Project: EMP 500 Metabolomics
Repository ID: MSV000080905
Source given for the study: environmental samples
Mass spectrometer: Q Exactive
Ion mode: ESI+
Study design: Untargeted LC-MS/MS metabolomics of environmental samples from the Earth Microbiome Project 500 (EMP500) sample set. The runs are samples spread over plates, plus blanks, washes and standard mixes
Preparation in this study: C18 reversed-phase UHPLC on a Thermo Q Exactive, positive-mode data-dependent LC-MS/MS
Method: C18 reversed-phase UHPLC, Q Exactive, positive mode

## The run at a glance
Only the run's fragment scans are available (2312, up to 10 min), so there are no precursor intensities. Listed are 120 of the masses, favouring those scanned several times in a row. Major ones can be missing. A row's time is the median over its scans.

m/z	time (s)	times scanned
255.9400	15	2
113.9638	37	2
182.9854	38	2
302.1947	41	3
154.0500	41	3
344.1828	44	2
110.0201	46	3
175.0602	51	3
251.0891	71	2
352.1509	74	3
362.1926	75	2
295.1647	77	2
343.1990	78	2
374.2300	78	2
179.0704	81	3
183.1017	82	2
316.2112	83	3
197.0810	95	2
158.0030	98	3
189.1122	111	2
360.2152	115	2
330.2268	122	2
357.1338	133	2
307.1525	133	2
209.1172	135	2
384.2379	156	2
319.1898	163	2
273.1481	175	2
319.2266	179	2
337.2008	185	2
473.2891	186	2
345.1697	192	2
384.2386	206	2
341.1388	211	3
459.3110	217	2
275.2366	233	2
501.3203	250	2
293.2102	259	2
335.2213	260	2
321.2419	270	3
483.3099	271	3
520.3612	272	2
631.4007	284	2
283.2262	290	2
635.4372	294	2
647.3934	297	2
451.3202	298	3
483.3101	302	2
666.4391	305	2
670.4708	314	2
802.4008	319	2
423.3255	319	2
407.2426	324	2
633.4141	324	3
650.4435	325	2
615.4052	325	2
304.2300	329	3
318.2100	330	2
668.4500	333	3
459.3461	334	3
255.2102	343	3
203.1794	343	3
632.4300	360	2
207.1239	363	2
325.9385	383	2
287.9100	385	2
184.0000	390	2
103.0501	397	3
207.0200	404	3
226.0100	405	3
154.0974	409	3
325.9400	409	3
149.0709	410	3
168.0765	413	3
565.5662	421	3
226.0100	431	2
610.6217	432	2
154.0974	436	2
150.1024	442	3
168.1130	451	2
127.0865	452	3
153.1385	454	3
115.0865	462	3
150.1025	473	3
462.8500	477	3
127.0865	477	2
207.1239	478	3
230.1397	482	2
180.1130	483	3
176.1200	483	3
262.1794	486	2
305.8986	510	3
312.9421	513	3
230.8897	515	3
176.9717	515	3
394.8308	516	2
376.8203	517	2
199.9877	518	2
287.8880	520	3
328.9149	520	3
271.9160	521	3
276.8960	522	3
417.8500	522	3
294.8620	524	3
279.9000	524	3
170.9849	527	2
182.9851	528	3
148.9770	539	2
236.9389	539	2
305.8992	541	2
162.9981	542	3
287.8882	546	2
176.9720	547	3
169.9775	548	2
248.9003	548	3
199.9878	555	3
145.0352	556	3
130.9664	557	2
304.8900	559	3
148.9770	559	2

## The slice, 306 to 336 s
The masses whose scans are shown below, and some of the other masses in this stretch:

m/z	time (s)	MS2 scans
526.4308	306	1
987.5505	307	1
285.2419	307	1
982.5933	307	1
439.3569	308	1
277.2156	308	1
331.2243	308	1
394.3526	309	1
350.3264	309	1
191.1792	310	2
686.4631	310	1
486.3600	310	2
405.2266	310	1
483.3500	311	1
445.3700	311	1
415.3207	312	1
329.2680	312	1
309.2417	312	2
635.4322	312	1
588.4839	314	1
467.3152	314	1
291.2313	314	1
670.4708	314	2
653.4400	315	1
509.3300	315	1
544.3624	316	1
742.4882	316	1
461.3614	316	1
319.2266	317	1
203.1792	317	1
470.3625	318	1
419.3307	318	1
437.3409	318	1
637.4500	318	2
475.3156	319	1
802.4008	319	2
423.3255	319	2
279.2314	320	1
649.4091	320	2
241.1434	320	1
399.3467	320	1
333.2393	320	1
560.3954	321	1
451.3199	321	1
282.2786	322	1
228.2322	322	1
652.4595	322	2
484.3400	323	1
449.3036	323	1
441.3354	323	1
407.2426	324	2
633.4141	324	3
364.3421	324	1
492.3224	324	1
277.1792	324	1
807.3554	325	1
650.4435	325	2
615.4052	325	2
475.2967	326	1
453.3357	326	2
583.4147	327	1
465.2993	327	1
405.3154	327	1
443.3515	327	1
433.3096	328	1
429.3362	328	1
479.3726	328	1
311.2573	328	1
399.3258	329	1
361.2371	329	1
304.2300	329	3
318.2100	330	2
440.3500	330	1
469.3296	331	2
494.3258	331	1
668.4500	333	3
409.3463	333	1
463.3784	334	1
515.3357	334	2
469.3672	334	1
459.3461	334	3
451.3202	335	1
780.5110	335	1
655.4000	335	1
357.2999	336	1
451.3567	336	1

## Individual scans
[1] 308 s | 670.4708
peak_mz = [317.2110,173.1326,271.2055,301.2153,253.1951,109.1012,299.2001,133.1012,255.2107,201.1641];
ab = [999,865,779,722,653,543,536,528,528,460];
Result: Likely formula C40H60O7 ([M+NH4]+, ion C40H64NO7+).
Peaks: m/z 109.1012 C8H13+; m/z 173.1326 C13H17+; m/z 201.1641 C15H21+; m/z 253.1951 C19H25+; m/z 255.2107 C19H27+; m/z 271.2055 C19H27O+; m/z 299.2001 C20H27O2+; m/z 301.2153 C20H29O2+; m/z 317.2110 C20H29O3+

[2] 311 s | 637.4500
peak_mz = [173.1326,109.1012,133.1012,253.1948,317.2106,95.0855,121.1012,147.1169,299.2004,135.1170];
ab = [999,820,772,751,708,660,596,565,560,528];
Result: Ranked ion formulas (unconfirmed): C33H65O11+ 0.17. Small ions: 173.1326 C13H17+, 135.1170 C10H15+, 109.1012 C8H13+, 95.0855 C7H11+.

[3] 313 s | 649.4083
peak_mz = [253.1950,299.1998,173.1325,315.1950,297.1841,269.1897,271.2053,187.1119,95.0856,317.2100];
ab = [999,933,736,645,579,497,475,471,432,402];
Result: Ranked ion formulas (unconfirmed): C40H57O7+ 0.57. The first would be C40H56O7 as [M+H]+. If C40H57O7+: assigned ions: 317.2100 C20H29O3+, 315.1950 C20H27O3+, 299.1998 C20H27O2+, 297.1841 C20H25O2+, 271.2053 C19H27O+, 269.1897 C19H25O+, 253.1950 C19H25+, 187.1119 C13H15O+, 173.1325 C13H17+, 95.0856 C7H11+.

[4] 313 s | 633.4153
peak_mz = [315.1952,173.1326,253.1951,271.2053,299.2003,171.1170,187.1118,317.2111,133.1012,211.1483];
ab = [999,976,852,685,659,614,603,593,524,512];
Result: Best ion formula, uncertain: C40H57O6+.
Peaks: m/z 171.1170 C13H15+; m/z 173.1326 C13H17+; m/z 187.1118 C13H15O+; m/z 211.1483 C16H19+; m/z 253.1951 C19H25+; m/z 271.2053 C19H27O+; m/z 299.2003 C20H27O2+; m/z 315.1952 C20H27O3+; m/z 317.2111 C20H29O3+

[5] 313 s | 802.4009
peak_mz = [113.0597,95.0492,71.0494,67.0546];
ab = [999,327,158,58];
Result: Small ions: 113.0597 C6H9O2+, 95.0492 C6H7O+, 71.0494 C4H7O+, 67.0546 C5H7+.

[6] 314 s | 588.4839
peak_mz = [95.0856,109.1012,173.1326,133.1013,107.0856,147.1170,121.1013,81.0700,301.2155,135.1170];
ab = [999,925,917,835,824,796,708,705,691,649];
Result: Ranked ion formulas (unconfirmed): C33H66NO7+ 0.86. If C33H66NO7+: assigned ions: 301.2155 C20H29O2+, 173.1326 C13H17+, 135.1170 C10H15+, 109.1012 C8H13+, 107.0856 C8H11+, 95.0856 C7H11+, 81.0700 C6H9+.

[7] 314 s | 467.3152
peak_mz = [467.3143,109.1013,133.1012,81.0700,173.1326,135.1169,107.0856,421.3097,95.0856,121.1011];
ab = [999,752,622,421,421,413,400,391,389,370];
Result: The ion is C30H43O4+.
Peaks: m/z 81.0700 C6H9+; m/z 95.0856 C7H11+; m/z 107.0856 C8H11+; m/z 109.1013 C8H13+; m/z 135.1169 C10H15+; m/z 173.1326 C13H17+; m/z 421.3097 C29H41O2+ loss of CH2O2; m/z 467.3143 precursor

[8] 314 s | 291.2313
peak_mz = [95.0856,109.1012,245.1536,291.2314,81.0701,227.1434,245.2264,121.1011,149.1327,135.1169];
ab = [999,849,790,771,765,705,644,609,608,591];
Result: Best ion formula, uncertain: C19H31O2+.
Peaks: m/z 81.0701 C6H9+; m/z 95.0856 C7H11+; m/z 109.1012 C8H13+; m/z 135.1169 C10H15+; m/z 149.1327 C11H17+; m/z 245.2264 C18H29+ loss of CH2O2; m/z 291.2314 precursor

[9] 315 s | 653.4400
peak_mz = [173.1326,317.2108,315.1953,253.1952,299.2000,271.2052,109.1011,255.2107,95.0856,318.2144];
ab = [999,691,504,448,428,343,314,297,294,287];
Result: Best ion formula, uncertain: C40H61O7+. Another ion of the same compound would help confirm this.
Peaks: m/z 95.0856 C7H11+; m/z 109.1011 C8H13+; m/z 173.1326 C13H17+; m/z 253.1952 C19H25+; m/z 255.2107 C19H27+; m/z 271.2052 C19H27O+; m/z 299.2000 C20H27O2+; m/z 315.1953 C20H27O3+; m/z 317.2108 C20H29O3+

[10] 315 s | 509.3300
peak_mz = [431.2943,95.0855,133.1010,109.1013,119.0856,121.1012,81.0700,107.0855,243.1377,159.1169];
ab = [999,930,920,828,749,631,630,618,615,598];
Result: Small ions: 119.0856 C9H11+, 109.1013 C8H13+, 107.0855 C8H11+, 95.0855 C7H11+, 81.0700 C6H9+.

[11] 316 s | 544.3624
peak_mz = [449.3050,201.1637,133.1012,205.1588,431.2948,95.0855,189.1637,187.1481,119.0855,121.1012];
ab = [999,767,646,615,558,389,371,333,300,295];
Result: Likely formula C32H46O6 ([M+NH4]+, ion C32H50NO6+).
Peaks: m/z 95.0855 C7H11+; m/z 119.0855 C9H11+; m/z 187.1481 C14H19+; m/z 189.1637 C14H21+; m/z 201.1637 C15H21+; m/z 205.1588 C14H21O+; m/z 431.2948 C30H39O2+; m/z 449.3050 C30H41O3+

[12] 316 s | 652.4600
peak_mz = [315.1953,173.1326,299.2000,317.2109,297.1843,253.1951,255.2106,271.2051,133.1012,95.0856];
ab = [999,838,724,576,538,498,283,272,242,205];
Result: Ranked ion formulas (unconfirmed): C40H62NO6+ 0.11. Small ions: 173.1326 C13H17+, 95.0856 C7H11+.

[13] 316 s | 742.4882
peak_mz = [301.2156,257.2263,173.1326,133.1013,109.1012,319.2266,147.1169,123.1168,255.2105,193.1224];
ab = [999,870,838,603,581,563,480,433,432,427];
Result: Ranked ion formulas (unconfirmed): C43H68NO9+ 0.47. Small ions: 173.1326 C13H17+, 123.1168 C9H15+, 109.1012 C8H13+.

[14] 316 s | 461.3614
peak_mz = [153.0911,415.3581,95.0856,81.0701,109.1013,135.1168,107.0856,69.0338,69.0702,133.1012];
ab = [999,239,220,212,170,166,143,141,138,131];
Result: The ion is C29H49O4+.
Peaks: m/z 69.0338 C4H5O+; m/z 69.0702 C5H9+; m/z 81.0701 C6H9+; m/z 95.0856 C7H11+; m/z 107.0856 C8H11+; m/z 109.1013 C8H13+; m/z 135.1168 C10H15+; m/z 153.0911 C9H13O2+; m/z 415.3581 C28H47O2+ loss of CH2O2

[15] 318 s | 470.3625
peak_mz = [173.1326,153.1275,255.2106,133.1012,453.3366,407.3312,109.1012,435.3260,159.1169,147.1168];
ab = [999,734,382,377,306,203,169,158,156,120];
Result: The ion is C30H48NO3+.
Peaks: m/z 109.1012 C8H13+; m/z 153.1275 C10H17O+; m/z 173.1326 C13H17+; m/z 255.2106 C19H27+; m/z 407.3312 C29H43O+ loss of CH5NO2; m/z 435.3260 C30H43O2+ loss of H2O + NH3; m/z 453.3366 C30H45O3+ loss of NH3

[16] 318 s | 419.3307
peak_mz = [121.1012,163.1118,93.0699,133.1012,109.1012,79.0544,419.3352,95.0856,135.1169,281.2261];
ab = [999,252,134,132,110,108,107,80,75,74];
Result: Best ion formula, uncertain: C30H43O+.
Peaks: m/z 79.0544 C6H7+; m/z 93.0699 C7H9+; m/z 95.0856 C7H11+; m/z 109.1012 C8H13+; m/z 135.1169 C10H15+; m/z 163.1118 C11H15O+; m/z 281.2261 C21H29+; m/z 419.3352 precursor

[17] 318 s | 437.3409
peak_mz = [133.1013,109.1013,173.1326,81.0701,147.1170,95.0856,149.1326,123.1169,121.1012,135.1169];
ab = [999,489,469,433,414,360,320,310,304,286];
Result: The ion is C30H45O2+.
Peaks: m/z 81.0701 C6H9+; m/z 95.0856 C7H11+; m/z 109.1013 C8H13+; m/z 123.1169 C9H15+; m/z 135.1169 C10H15+; m/z 149.1326 C11H17+; m/z 173.1326 C13H17+

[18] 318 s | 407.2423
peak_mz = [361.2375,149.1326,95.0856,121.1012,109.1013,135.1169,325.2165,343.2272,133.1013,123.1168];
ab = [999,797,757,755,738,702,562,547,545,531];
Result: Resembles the [M+H-H2O]+ spectrum of a known compound (CC(=CCO)CCC1C(C)(O)CCC2C(C)(C(=O)O)CCCC12C, m/z 321.2424); the precursor differs by +C3H2O3. 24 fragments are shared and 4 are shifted. Ion formula C23H35O6+. The scaffold is a hypothesis.
Peaks: m/z 95.0856 C7H11+; m/z 109.1013 C8H13+; m/z 123.1168 C9H15+; m/z 135.1169 C10H15+; m/z 149.1326 C11H17+; m/z 343.2272 C22H31O3+ loss of CH2O2 + H2O; m/z 361.2375 C22H33O4+ loss of CH2O2

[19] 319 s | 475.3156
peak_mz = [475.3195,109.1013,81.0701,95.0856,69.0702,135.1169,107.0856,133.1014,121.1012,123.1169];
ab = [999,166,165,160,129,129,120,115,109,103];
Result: Likely formula C30H44O3 ([M+Na]+, ion C30H44NaO3+). Another ion of the same compound would help confirm this.
Peaks: m/z 69.0702 C5H9+; m/z 81.0701 C6H9+; m/z 95.0856 C7H11+; m/z 107.0856 C8H11+; m/z 109.1013 C8H13+; m/z 123.1169 C9H15+; m/z 135.1169 C10H15+; m/z 475.3195 precursor

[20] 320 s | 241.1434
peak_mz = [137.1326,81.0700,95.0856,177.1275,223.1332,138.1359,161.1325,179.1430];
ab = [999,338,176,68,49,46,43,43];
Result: The ion is C13H21O4+.
Peaks: m/z 81.0700 C6H9+; m/z 95.0856 C7H11+; m/z 137.1326 C10H17+; m/z 161.1325 C12H17+ loss of CH4O4; m/z 177.1275 C12H17O+ loss of CH2O2 + H2O; m/z 179.1430 C12H19O+ loss of CH2O3; m/z 223.1332 C13H19O3+ loss of H2O

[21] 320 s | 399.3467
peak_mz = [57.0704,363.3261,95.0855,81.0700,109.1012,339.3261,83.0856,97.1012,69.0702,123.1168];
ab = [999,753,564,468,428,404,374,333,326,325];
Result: Likely formula C24H46O4 ([M+H]+, ion C24H47O4+). Likely class: Fatty Acyls.
Peaks: m/z 57.0704 C4H9+; m/z 69.0702 C5H9+; m/z 81.0700 C6H9+; m/z 83.0856 C6H11+; m/z 95.0855 C7H11+; m/z 97.1012 C7H13+; m/z 109.1012 C8H13+; m/z 123.1168 C9H15+; m/z 339.3261 C22H43O2+ loss of C2H4O2; m/z 363.3261 C24H43O2+ loss of 2 H2O
Structure candidates for C24H46O4 [M+H]+, most likely first: 50% Tetracosanedioic acid, O=C(O)CCCCCCCCCCCCCCCCCCCCCCC(=O)O; 50% something else

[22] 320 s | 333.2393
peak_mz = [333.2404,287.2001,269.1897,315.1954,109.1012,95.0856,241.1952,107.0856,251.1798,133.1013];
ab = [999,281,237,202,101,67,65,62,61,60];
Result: Best ion formula, uncertain: C19H34NaO3+. Another ion of the same compound would help confirm this.

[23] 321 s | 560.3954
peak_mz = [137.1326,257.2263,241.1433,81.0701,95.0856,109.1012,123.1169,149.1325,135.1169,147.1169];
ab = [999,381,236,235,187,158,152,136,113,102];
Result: Best ion formula, uncertain: C33H54NO6+.
Peaks: m/z 81.0701 C6H9+; m/z 95.0856 C7H11+; m/z 109.1012 C8H13+; m/z 123.1169 C9H15+; m/z 135.1169 C10H15+; m/z 137.1326 C10H17+; m/z 149.1325 C11H17+; m/z 241.1433 C13H21O4+; m/z 257.2263 C19H29+

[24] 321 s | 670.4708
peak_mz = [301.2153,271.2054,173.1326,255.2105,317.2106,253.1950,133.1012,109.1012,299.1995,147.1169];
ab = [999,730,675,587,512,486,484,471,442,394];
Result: Likely formula C40H60O7 ([M+NH4]+, ion C40H64NO7+).
Peaks: m/z 109.1012 C8H13+; m/z 173.1326 C13H17+; m/z 253.1950 C19H25+; m/z 255.2105 C19H27+; m/z 271.2054 C19H27O+; m/z 299.1995 C20H27O2+; m/z 301.2153 C20H29O2+; m/z 317.2106 C20H29O3+

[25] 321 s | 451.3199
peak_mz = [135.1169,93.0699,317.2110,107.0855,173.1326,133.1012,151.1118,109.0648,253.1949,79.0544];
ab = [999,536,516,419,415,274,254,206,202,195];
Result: The ion is C30H43O3+.
Peaks: m/z 79.0544 C6H7+; m/z 93.0699 C7H9+; m/z 107.0855 C8H11+; m/z 109.0648 C7H9O+; m/z 135.1169 C10H15+; m/z 151.1118 C10H15O+; m/z 173.1326 C13H17+; m/z 253.1949 C19H25+; m/z 317.2110 C20H29O3+

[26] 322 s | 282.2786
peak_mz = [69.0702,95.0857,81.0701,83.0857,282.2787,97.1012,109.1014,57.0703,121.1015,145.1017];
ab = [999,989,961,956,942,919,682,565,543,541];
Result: The ion is C18H36NO+.
Peaks: m/z 57.0703 C4H9+; m/z 69.0702 C5H9+; m/z 81.0701 C6H9+; m/z 83.0857 C6H11+; m/z 95.0857 C7H11+; m/z 97.1012 C7H13+; m/z 109.1014 C8H13+; m/z 282.2787 precursor

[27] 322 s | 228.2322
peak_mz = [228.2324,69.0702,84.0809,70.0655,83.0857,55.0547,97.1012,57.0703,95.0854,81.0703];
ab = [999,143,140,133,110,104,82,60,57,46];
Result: Likely formula C14H29NO ([M+H]+, ion C14H30NO+).
Peaks: m/z 55.0547 C4H7+; m/z 57.0703 C4H9+; m/z 69.0702 C5H9+; m/z 70.0655 C4H8N+; m/z 81.0703 C6H9+; m/z 83.0857 C6H11+; m/z 84.0809 C5H10N+; m/z 95.0854 C7H11+; m/z 97.1012 C7H13+; m/z 228.2324 precursor

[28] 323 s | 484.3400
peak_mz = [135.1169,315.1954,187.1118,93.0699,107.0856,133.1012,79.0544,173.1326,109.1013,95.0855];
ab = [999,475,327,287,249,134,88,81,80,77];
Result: Likely formula C30H42O4 ([M+NH4]+, ion C30H46NO4+). Likely class: Prenol lipids.
Peaks: m/z 79.0544 C6H7+; m/z 93.0699 C7H9+; m/z 95.0855 C7H11+; m/z 107.0856 C8H11+; m/z 109.1013 C8H13+; m/z 135.1169 C10H15+; m/z 173.1326 C13H17+; m/z 187.1118 C13H15O+; m/z 315.1954 C20H27O3+

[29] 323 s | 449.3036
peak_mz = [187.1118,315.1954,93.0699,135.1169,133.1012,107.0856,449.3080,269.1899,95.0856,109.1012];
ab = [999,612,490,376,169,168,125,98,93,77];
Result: Appears at about the same time as scan 28, and the two masses fit one molecule, C30H42O4, as [M+NH4]+ there and [M+H-H2O]+ here. Without that clue: Best ion formula, uncertain: C28H42NaO3+. Another ion of the same compound would help confirm this.
Peaks: m/z 93.0699 C7H9+; m/z 95.0856 C7H11+; m/z 107.0856 C8H11+; m/z 109.1012 C8H13+; m/z 135.1169 C10H15+; m/z 187.1118 C13H15O+; m/z 269.1899 C19H25O+; m/z 315.1954 C20H27O3+; m/z 449.3080 precursor

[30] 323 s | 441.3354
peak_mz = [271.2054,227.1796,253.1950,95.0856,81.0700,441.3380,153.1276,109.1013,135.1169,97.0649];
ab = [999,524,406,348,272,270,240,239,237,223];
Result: The ion is C29H45O3+. Likely class: Steroids and steroid derivatives.
Peaks: m/z 81.0700 C6H9+; m/z 95.0856 C7H11+; m/z 97.0649 C6H9O+; m/z 109.1013 C8H13+; m/z 135.1169 C10H15+; m/z 153.1276 C10H17O+; m/z 227.1796 C17H23+; m/z 253.1950 C19H25+; m/z 271.2054 C19H27O+; m/z 441.3380 precursor

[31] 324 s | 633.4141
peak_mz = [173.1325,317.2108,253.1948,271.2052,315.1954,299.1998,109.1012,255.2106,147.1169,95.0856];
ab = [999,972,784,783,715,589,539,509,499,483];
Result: Best ion formula, uncertain: C40H57O6+.
Peaks: m/z 95.0856 C7H11+; m/z 109.1012 C8H13+; m/z 173.1325 C13H17+; m/z 253.1948 C19H25+; m/z 255.2106 C19H27+; m/z 271.2052 C19H27O+; m/z 299.1998 C20H27O2+; m/z 315.1954 C20H27O3+; m/z 317.2108 C20H29O3+

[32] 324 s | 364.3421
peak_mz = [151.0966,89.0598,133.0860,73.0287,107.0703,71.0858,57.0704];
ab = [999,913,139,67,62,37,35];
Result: [M+NH4]+ of C20H42O4; a weak lead is 2-[2-(2-tetradecoxyethoxy)ethoxy]ethanol, CCCCCCCCCCCCCCOCCOCCOCCO or something close to it.
Peaks: m/z 73.0287 C3H5O2+; m/z 107.0703 C4H11O3+; m/z 151.0966 C6H15O4+

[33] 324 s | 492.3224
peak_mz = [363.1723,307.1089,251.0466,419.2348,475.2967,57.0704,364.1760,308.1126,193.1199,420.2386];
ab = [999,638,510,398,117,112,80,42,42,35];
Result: Tentatively bis(2,4-ditert-butylphenyl) hydrogen phosphate, CC(C)(C)c1ccc(OP(=O)(O)Oc2ccc(C(C)(C)C)cc2C(C)(C)C)c(C(C)(C)C)c1 (C28H43O4P, [M+NH4]+). Likely class: Organic phosphoric acids and derivatives.
Peaks: m/z 57.0704 C4H9+; m/z 251.0466 C12H12O4P+; m/z 307.1089 C16H20O4P+; m/z 363.1723 C20H28O4P+; m/z 419.2348 C24H36O4P+ loss of C4H11N; m/z 475.2967 C28H44O4P+ loss of NH3
Structure candidates for C28H43O4P [M+NH4]+, most likely first: 64% bis(2,4-ditert-butylphenyl) hydrogen phosphate, CC(C)(C)c1ccc(OP(=O)(O)Oc2ccc(C(C)(C)C)cc2C(C)(C)C)c(C(C)(C)C)c1; 4% bis(2,6-ditert-butylphenyl) hydrogen phosphate, CC(C)(C)c1cccc(C(C)(C)C)c1OP(=O)(O)Oc1c(C(C)(C)C)cccc1C(C)(C)C; 3% bis(3,5-ditert-butylphenyl) hydrogen phosphate, CC(C)(C)c1cc(OP(=O)(O)Oc2cc(C(C)(C)C)cc(C(C)(C)C)c2)cc(C(C)(C)C)c1; 29% something else

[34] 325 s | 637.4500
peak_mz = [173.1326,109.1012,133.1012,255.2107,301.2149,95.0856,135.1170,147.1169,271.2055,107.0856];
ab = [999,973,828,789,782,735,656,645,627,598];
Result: Ranked ion formulas (unconfirmed): C33H65O11+ 0.17. Small ions: 173.1326 C13H17+, 135.1170 C10H15+, 109.1012 C8H13+, 107.0856 C8H11+, 95.0856 C7H11+.

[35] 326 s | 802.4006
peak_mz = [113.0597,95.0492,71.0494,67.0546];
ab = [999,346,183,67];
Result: Small ions: 95.0492 C6H7O+, 71.0494 C4H7O+, 67.0546 C5H7+.

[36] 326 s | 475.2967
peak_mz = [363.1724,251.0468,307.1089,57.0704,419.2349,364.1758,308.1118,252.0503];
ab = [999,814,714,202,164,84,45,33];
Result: Appears at about the same time as scan 33, and the two masses fit one molecule, C28H43O4P, as [M+NH4]+ there and [M+H]+ here. Tentatively bis(2,4-ditert-butylphenyl) hydrogen phosphate, CC(C)(C)c1ccc(OP(=O)(O)Oc2ccc(C(C)(C)C)cc2C(C)(C)C)c(C(C)(C)C)c1 (C28H43O4P, [M+H]+). Likely class: Organic phosphoric acids and derivatives.
Peaks: m/z 57.0704 C4H9+; m/z 251.0468 C12H12O4P+; m/z 307.1089 C16H20O4P+; m/z 363.1724 C20H28O4P+; m/z 419.2349 C24H36O4P+ loss of C4H8
Structure candidates for C28H43O4P [M+H]+, most likely first: 58% bis(2,4-ditert-butylphenyl) hydrogen phosphate, CC(C)(C)c1ccc(OP(=O)(O)Oc2ccc(C(C)(C)C)cc2C(C)(C)C)c(C(C)(C)C)c1; 42% something else

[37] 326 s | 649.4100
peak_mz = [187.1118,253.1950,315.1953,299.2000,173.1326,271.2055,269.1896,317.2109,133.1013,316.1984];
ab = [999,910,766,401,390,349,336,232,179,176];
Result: Ranked ion formulas (unconfirmed): C40H57O7+ 0.74. The first would be C40H56O7 as [M+H]+. If C40H57O7+: peaks explained: 317.2109 C20H29O3+, 315.1953 C20H27O3+, 299.2000 C20H27O2+, 271.2055 C19H27O+, 269.1896 C19H25O+, 253.1950 C19H25+, 187.1118 C13H15O+, 173.1326 C13H17+.

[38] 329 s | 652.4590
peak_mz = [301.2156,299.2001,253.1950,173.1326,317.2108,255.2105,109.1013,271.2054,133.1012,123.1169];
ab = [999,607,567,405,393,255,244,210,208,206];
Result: Likely formula C40H58O6 ([M+NH4]+, ion C40H62NO6+).
Peaks: m/z 109.1013 C8H13+; m/z 123.1169 C9H15+; m/z 173.1326 C13H17+; m/z 253.1950 C19H25+; m/z 255.2105 C19H27+; m/z 271.2054 C19H27O+; m/z 299.2001 C20H27O2+; m/z 301.2156 C20H29O2+; m/z 317.2108 C20H29O3+

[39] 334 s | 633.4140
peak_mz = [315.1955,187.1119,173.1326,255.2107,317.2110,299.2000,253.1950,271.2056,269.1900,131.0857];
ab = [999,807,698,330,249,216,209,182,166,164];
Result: Likely formula C40H56O6 ([M+H]+, ion C40H57O6+).
Peaks: m/z 173.1326 C13H17+; m/z 187.1119 C13H15O+; m/z 253.1950 C19H25+; m/z 255.2107 C19H27+; m/z 269.1900 C19H25O+; m/z 271.2056 C19H27O+; m/z 299.2000 C20H27O2+; m/z 315.1955 C20H27O3+; m/z 317.2110 C20H29O3+

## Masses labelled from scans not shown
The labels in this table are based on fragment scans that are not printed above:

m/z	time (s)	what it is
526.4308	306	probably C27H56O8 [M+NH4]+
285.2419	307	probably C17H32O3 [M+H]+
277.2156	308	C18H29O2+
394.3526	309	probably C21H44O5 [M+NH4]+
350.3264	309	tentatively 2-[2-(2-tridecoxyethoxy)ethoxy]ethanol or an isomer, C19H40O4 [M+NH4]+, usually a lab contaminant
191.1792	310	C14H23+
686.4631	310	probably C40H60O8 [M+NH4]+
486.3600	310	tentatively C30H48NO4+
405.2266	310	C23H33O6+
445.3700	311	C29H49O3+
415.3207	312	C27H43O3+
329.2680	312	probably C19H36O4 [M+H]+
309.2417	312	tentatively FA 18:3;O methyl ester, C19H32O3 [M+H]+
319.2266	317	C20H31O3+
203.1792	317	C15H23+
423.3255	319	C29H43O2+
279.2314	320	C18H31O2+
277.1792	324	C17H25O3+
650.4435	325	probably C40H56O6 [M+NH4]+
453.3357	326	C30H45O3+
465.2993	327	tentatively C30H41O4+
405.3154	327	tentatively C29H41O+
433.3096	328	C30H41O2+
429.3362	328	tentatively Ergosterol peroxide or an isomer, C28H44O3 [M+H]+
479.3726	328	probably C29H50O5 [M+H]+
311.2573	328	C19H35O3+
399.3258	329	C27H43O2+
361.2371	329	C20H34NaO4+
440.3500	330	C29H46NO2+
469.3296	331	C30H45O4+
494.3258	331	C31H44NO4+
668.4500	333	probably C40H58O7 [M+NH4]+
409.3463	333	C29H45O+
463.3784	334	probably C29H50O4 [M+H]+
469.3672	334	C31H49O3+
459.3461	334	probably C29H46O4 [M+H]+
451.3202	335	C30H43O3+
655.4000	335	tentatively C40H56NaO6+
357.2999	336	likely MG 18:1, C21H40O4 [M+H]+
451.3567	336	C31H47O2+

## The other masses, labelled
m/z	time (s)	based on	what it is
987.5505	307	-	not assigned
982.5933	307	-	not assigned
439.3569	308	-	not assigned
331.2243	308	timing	probably [M+Na]+ of the molecule that gives 309.2417 (tentatively FA 18:3;O methyl ester)
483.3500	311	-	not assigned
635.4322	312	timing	probably [M+H-H2O]+ of the molecule that gives 670.4708 (C40H60O7)
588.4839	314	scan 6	not assigned
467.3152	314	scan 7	C30H43O4+
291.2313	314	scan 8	tentatively C19H31O2+
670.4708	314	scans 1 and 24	probably C40H60O7 [M+NH4]+
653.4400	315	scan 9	tentatively C40H61O7+
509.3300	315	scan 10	not assigned
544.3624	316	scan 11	probably C32H46O6 [M+NH4]+
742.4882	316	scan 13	not assigned
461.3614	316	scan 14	C29H49O4+
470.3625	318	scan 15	C30H48NO3+
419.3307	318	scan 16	tentatively C30H43O+
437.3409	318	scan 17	C30H45O2+
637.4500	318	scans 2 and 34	not assigned
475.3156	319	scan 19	probably C30H44O3 [M+Na]+
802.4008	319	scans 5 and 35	not assigned
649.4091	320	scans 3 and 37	not assigned
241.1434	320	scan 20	C13H21O4+
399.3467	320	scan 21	probably C24H46O4 [M+H]+
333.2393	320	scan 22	tentatively C19H34NaO3+
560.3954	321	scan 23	tentatively C33H54NO6+
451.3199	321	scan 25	C30H43O3+
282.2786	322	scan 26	C18H36NO+
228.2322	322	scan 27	probably C14H29NO [M+H]+
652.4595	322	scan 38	probably C40H58O6 [M+NH4]+
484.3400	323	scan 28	probably C30H42O4 [M+NH4]+
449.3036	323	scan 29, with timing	tentatively C28H42NaO3+, though it may just be [M+H-H2O]+ of the molecule that gives 484.3400 (C30H42O4)
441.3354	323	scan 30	C29H45O3+
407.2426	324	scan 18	C23H35O6+
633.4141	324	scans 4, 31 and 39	probably C40H56O6 [M+H]+
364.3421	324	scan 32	tentatively 2-[2-(2-tetradecoxyethoxy)ethoxy]ethanol or an isomer, C20H42O4 [M+NH4]+, usually a lab contaminant
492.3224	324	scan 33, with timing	probably [M+NH4]+ of the molecule that gives 475.2967 (C28H43O4P), usually a lab contaminant
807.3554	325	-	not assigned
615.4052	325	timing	probably [M+H-H2O]+ of the molecule that gives 633.4141 (C40H56O6)
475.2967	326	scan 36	tentatively bis(2,4-ditert-butylphenyl) hydrogen phosphate, C28H43O4P [M+H]+, usually a lab contaminant
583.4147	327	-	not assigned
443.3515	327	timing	probably [M+H-2H2O]+ of the molecule that gives 479.3726 (C29H50O5)
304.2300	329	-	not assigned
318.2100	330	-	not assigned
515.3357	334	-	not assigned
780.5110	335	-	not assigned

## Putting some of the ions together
- At 312 s, 2 masses probably come from one molecule, tentatively FA 18:3;O methyl ester (C19H32O3): 309.2417 [M+H]+ and 331.2243 [M+Na]+.
- At 314 s, 2 masses probably come from one molecule, C40H60O7: 670.4708 [M+NH4]+ and 635.4322 [M+H-H2O]+.
- At 324 s, 2 masses probably come from one molecule, C40H56O6: 633.4141 [M+H]+ and 615.4052 [M+H-H2O]+.
- At 326 s, 2 masses probably come from one molecule, tentatively bis(2,4-ditert-butylphenyl) hydrogen phosphate (C28H43O4P), usually a lab contaminant: 475.2967 [M+H]+ and 492.3224 [M+NH4]+.
- At 328 s, 2 masses probably come from one molecule, C29H50O5: 479.3726 [M+H]+ and 443.3515 [M+H-2H2O]+.